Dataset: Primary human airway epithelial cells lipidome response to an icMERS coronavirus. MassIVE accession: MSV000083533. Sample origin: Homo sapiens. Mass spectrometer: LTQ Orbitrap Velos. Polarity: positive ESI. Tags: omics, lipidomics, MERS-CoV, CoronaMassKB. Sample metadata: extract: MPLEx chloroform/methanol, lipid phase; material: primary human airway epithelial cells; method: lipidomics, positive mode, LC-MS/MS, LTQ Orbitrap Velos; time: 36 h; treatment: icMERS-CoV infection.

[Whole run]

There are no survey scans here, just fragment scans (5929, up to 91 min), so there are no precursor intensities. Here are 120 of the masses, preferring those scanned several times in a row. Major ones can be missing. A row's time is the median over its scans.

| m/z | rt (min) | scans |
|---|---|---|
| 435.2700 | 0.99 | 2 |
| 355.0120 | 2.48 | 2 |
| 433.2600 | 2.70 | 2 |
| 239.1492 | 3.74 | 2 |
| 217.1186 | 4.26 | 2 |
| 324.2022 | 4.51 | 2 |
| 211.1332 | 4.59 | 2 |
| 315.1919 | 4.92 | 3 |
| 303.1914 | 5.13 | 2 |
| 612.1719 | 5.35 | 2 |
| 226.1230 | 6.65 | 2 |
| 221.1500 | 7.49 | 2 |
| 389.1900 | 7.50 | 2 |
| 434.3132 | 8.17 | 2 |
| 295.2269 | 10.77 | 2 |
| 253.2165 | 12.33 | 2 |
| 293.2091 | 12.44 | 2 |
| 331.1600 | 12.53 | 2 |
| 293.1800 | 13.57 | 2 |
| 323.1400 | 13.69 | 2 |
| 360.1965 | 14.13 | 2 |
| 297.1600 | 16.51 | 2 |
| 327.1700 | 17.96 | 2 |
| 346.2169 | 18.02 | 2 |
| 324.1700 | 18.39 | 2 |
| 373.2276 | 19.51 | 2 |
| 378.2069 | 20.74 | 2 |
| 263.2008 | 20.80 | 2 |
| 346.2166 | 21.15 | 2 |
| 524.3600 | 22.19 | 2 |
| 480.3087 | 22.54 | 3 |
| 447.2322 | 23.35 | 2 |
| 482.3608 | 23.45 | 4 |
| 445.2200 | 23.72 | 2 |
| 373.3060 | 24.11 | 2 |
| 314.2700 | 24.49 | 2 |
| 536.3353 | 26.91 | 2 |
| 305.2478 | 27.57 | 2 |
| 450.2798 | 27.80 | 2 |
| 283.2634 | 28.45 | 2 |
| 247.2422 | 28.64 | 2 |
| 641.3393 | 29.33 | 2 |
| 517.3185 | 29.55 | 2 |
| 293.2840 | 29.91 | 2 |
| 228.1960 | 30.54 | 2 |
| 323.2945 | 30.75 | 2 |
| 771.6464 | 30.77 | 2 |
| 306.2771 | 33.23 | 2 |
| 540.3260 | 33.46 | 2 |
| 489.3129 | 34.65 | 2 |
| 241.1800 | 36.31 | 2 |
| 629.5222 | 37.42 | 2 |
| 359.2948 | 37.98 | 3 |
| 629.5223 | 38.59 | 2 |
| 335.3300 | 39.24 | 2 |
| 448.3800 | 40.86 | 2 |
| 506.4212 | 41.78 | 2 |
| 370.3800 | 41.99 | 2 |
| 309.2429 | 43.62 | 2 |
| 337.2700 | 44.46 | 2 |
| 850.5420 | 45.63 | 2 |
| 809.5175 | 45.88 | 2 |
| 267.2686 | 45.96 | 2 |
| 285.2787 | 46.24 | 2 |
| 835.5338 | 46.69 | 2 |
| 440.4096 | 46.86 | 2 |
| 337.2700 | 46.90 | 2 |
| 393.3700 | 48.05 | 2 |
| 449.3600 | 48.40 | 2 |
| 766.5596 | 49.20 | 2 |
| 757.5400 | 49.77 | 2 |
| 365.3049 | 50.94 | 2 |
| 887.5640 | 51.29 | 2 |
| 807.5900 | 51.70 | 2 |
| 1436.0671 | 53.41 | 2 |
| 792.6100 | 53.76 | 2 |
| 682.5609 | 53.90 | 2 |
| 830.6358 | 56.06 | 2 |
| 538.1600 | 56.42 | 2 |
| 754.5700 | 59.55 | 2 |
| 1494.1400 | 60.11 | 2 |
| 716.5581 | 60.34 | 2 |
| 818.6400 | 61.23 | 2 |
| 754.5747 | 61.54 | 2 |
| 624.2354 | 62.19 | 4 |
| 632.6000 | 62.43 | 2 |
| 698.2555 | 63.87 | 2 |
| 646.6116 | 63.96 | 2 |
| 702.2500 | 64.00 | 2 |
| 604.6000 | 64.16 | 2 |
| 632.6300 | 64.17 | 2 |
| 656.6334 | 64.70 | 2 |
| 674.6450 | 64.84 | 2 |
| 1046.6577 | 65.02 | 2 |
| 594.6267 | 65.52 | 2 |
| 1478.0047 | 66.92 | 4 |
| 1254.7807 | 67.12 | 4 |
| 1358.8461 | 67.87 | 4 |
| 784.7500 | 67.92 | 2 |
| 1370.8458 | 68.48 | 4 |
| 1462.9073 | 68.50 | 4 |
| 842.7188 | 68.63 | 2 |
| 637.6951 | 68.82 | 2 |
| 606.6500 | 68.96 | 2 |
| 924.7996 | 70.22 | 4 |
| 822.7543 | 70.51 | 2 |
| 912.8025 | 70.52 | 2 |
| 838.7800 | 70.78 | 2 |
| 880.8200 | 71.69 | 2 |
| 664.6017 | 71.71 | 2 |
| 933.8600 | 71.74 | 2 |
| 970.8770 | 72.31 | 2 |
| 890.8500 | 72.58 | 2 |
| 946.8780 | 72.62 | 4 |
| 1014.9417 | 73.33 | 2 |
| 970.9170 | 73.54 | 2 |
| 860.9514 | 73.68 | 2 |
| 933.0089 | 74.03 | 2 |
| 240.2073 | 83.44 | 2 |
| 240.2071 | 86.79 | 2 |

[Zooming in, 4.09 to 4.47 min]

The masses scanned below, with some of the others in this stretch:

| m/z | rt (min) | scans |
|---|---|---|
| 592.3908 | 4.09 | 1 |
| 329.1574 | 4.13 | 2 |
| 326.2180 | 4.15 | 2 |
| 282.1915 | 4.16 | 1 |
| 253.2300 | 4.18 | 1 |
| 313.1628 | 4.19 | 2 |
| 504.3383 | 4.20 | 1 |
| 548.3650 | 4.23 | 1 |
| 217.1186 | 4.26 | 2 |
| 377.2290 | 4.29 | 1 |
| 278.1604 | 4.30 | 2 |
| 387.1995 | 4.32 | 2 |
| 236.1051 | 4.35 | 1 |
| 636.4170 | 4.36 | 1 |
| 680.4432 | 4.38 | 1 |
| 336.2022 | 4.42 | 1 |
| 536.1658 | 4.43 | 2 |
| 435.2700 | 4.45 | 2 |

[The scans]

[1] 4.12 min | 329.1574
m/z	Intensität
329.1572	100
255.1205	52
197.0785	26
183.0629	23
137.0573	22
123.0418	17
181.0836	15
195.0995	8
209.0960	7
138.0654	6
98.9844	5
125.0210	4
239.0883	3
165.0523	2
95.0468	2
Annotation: Ion formula probably C14H26NaO7+. A better scan would help confirm this.
Peaks:
- 123.0418 C5H8NaO2+
- 125.0210 C4H6NaO3+
- 137.0573 C6H10NaO2+
- 165.0523 C7H10NaO3+
- 181.0836 C8H14NaO3+
- 183.0629 C7H12NaO4+
- 195.0995 C9H16NaO3+
- 197.0785 C8H14NaO4+
- 239.0883 C10H16NaO5+ loss of C4H10O2
- 255.1205 C11H20NaO5+ loss of C3H6O2
- 329.1572 C14H26NaO7+ (precursor)

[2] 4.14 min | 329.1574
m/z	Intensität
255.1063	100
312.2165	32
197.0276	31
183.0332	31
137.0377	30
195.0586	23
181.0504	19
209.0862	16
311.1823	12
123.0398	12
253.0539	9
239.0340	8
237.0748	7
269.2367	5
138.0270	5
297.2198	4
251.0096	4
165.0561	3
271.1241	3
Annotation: Ion formula probably C14H26NaO7+. A better scan would help confirm this. Much of the strong signal is not assigned to this ion.

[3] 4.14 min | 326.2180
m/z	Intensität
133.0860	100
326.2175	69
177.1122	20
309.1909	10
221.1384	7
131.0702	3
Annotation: Ion C14H32NO7+, likely [M+NH4]+ of C14H28O7; structure open.
Possible structures (probability):
- 21-Crown-7, C1COCCOCCOCCOCCOCCOCCO1 as [M+NH4]+ (50%)
- C=COCCOCCOCCOCCOCCOCCO as [M+NH4]+ (14%)
- 2-methyl-1,3,6,9,12,15,18-heptaoxacycloicosane, CC1OCCOCCOCCOCCOCCOCCO1 as [M+NH4]+ (5%)
- NCCOCCOCCOCCOCCOCCOCCO as [M+H]+ (4%)
- something else (27%)
Peaks:
- 133.0860 C6H13O3+
- 177.1122 C8H17O4+
- 221.1384 C10H21O5+
- 309.1909 C14H29O7+ loss of NH3
- 326.2175 C14H32NO7+ (precursor)

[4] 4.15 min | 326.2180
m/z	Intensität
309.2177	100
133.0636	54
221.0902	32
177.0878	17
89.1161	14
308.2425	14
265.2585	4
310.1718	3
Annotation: Ion formula C14H32NO7+; adduct and structure open. A better scan would help confirm this. Much of the strong signal is not assigned to this ion.

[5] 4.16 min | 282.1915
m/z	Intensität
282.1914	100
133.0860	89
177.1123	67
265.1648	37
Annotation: Ion formula C12H28NO6+; adduct and structure open. Class: Organooxygen compounds.
Peaks:
- 133.0860 C6H13O3+
- 177.1123 C8H17O4+
- 265.1648 C12H25O6+ loss of NH3
- 282.1914 C12H28NO6+ (precursor)

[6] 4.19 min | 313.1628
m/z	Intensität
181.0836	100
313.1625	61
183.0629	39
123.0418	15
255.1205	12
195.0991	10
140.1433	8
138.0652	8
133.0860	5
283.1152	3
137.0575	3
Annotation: Ion C14H26NaO6+, likely [M+Na]+ of C14H26O6; structure open.
Peaks:
- 123.0418 C5H8NaO2+
- 133.0860 C6H13O3+
- 181.0836 C8H14NaO3+
- 183.0629 C7H12NaO4+
- 195.0991 C9H16NaO3+
- 255.1205 C11H20NaO5+ loss of C3H6O
- 313.1625 C14H26NaO6+ (precursor)

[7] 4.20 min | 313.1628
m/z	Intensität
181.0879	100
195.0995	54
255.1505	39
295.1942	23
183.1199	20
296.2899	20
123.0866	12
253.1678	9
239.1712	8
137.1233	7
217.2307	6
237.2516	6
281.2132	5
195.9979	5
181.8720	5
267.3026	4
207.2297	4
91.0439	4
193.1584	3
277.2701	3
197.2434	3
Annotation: Ion formula probably C14H26NaO6+. A better scan would help confirm this. Much of the strong signal is not assigned to this ion.

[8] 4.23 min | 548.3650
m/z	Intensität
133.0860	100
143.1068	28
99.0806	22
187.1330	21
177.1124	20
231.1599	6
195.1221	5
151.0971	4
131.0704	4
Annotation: Ion C24H54NO12+, likely [M+NH4]+ of C24H50O12; structure open. Class: Organooxygen compounds.
Peaks:
- 99.0806 C6H11O+
- 133.0860 C6H13O3+
- 143.1068 C8H15O2+
- 151.0971 C6H15O4+
- 177.1124 C8H17O4+
- 187.1330 C10H19O3+
- 195.1221 C8H19O5+
- 231.1599 C12H23O4+

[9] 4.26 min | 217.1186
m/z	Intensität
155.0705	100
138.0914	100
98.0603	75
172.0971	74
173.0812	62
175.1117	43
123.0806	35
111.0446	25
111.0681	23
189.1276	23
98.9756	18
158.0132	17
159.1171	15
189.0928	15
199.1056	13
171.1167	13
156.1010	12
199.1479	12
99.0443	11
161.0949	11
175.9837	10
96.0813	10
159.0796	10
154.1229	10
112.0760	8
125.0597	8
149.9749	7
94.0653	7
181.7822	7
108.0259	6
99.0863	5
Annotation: Ion formula C9H17N2O4+; adduct and structure open.
Peaks:
- 94.0653 C6H8N+
- 96.0813 C6H10N+
- 98.0603 C5H8NO+
- 99.0443 C5H7O2+
- 111.0446 C6H7O2+
- 112.0760 C6H10NO+
- 123.0806 C8H11O+ loss of CH6N2O3
- 125.0597 C7H9O2+ loss of C2H8N2O2
- 138.0914 C8H12NO+ loss of CH5NO3
- 155.0705 C8H11O3+ loss of CH6N2O
- 172.0971 C8H14NO3+ loss of CH3NO
- 173.0812 C8H13O4+ loss of CH4N2

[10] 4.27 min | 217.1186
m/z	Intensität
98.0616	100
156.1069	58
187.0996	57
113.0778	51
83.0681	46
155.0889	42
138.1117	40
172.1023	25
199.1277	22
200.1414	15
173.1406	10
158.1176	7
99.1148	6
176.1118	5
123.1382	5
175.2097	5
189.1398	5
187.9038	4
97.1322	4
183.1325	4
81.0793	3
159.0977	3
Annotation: Ion formula C9H17N2O4+; adduct and structure open. A better scan would help confirm this. Much of the strong signal is not assigned to this ion.

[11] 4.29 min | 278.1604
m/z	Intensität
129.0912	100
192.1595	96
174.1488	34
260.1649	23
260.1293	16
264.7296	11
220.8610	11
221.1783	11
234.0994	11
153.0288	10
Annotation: Neutral losses: C3H2O3 to 192.1595. Formula candidates: C12H24NO6+ 0.27. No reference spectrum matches.

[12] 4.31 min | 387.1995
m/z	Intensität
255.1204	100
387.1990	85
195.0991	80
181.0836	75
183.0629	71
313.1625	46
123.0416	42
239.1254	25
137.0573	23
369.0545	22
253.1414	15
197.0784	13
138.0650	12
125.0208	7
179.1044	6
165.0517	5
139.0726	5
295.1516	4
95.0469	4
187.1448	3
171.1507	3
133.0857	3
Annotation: Ion C17H32NaO8+, likely [M+Na]+ of C17H32O8; structure open.
Peaks:
- 95.0469 C4H8NaO+
- 123.0416 C5H8NaO2+
- 125.0208 C4H6NaO3+
- 137.0573 C6H10NaO2+
- 139.0726 C6H12NaO2+
- 165.0517 C7H10NaO3+
- 179.1044 C9H16NaO2+
- 181.0836 C8H14NaO3+
- 183.0629 C7H12NaO4+
- 195.0991 C9H16NaO3+
- 197.0784 C8H14NaO4+
- 239.1254 C11H20NaO4+
- 253.1414 C12H22NaO4+
- 255.1204 C11H20NaO5+
- 295.1516 C14H24NaO5+ loss of C3H8O3
- 313.1625 C14H26NaO6+ loss of C3H6O2
- 387.1990 C17H32NaO8+ (precursor)

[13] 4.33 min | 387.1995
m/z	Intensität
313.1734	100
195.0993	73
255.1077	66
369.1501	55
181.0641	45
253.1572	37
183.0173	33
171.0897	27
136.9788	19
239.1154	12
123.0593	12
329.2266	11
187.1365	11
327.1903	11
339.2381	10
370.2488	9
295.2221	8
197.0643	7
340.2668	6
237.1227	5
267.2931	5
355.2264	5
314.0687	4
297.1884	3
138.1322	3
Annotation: Ion formula probably C17H32NaO8+. A better scan would help confirm this. Much of the strong signal is not assigned to this ion.

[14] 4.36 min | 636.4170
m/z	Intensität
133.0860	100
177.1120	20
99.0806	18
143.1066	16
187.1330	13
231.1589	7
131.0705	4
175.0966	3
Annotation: Ion formula probably C28H62NO14+.
Possible structures for C28H58O14 [M+NH4]+ (probability):
- OCCOCCOCCOCCOCCOCCOCCCCOCCOCCOCCOCCOCCOCCO (in silico) (8%)
- OCCOCCOCCOCCOCCOCCCCOCCOCCOCCOCCOCCOCCOCCO (in silico) (3%)
- something else (89%)
Peaks:
- 99.0806 C6H11O+
- 133.0860 C6H13O3+
- 143.1066 C8H15O2+
- 177.1120 C8H17O4+
- 187.1330 C10H19O3+
- 231.1589 C12H23O4+

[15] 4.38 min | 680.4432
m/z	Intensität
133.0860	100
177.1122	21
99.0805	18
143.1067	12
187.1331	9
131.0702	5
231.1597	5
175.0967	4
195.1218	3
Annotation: Ion formula probably C30H66NO15+.
Peaks:
- 99.0805 C6H11O+
- 131.0702 C6H11O3+
- 133.0860 C6H13O3+
- 143.1067 C8H15O2+
- 177.1122 C8H17O4+
- 187.1331 C10H19O3+
- 231.1597 C12H23O4+

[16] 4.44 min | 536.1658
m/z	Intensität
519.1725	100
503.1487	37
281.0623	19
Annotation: Reads as siloxane background ion. A better scan would help confirm this.

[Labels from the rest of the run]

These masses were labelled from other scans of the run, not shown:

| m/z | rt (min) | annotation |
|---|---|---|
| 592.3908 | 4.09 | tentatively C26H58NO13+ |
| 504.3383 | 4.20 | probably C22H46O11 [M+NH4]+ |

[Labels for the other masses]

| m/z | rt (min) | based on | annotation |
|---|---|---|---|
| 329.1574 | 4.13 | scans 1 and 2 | tentatively C14H26NaO7+ |
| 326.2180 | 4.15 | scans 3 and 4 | probably C14H28O7 [M+NH4]+ |
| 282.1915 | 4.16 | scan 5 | C12H28NO6+ |
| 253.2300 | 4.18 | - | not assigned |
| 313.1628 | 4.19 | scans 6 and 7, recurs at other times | probably C14H26O6 [M+Na]+ (perhaps background, or a peak's tail) |
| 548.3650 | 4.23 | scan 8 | probably C24H50O12 [M+NH4]+ |
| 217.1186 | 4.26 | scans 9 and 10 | C9H17N2O4+ |
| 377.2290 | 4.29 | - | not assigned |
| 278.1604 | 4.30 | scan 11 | not assigned |
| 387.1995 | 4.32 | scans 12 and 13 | probably C17H32O8 [M+Na]+ |
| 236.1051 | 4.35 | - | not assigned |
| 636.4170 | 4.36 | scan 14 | tentatively C28H62NO14+ |
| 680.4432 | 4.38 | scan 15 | tentatively C30H66NO15+ |
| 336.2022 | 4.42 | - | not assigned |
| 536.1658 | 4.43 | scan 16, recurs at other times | probably a siloxane background ion (perhaps background, or a peak's tail) |
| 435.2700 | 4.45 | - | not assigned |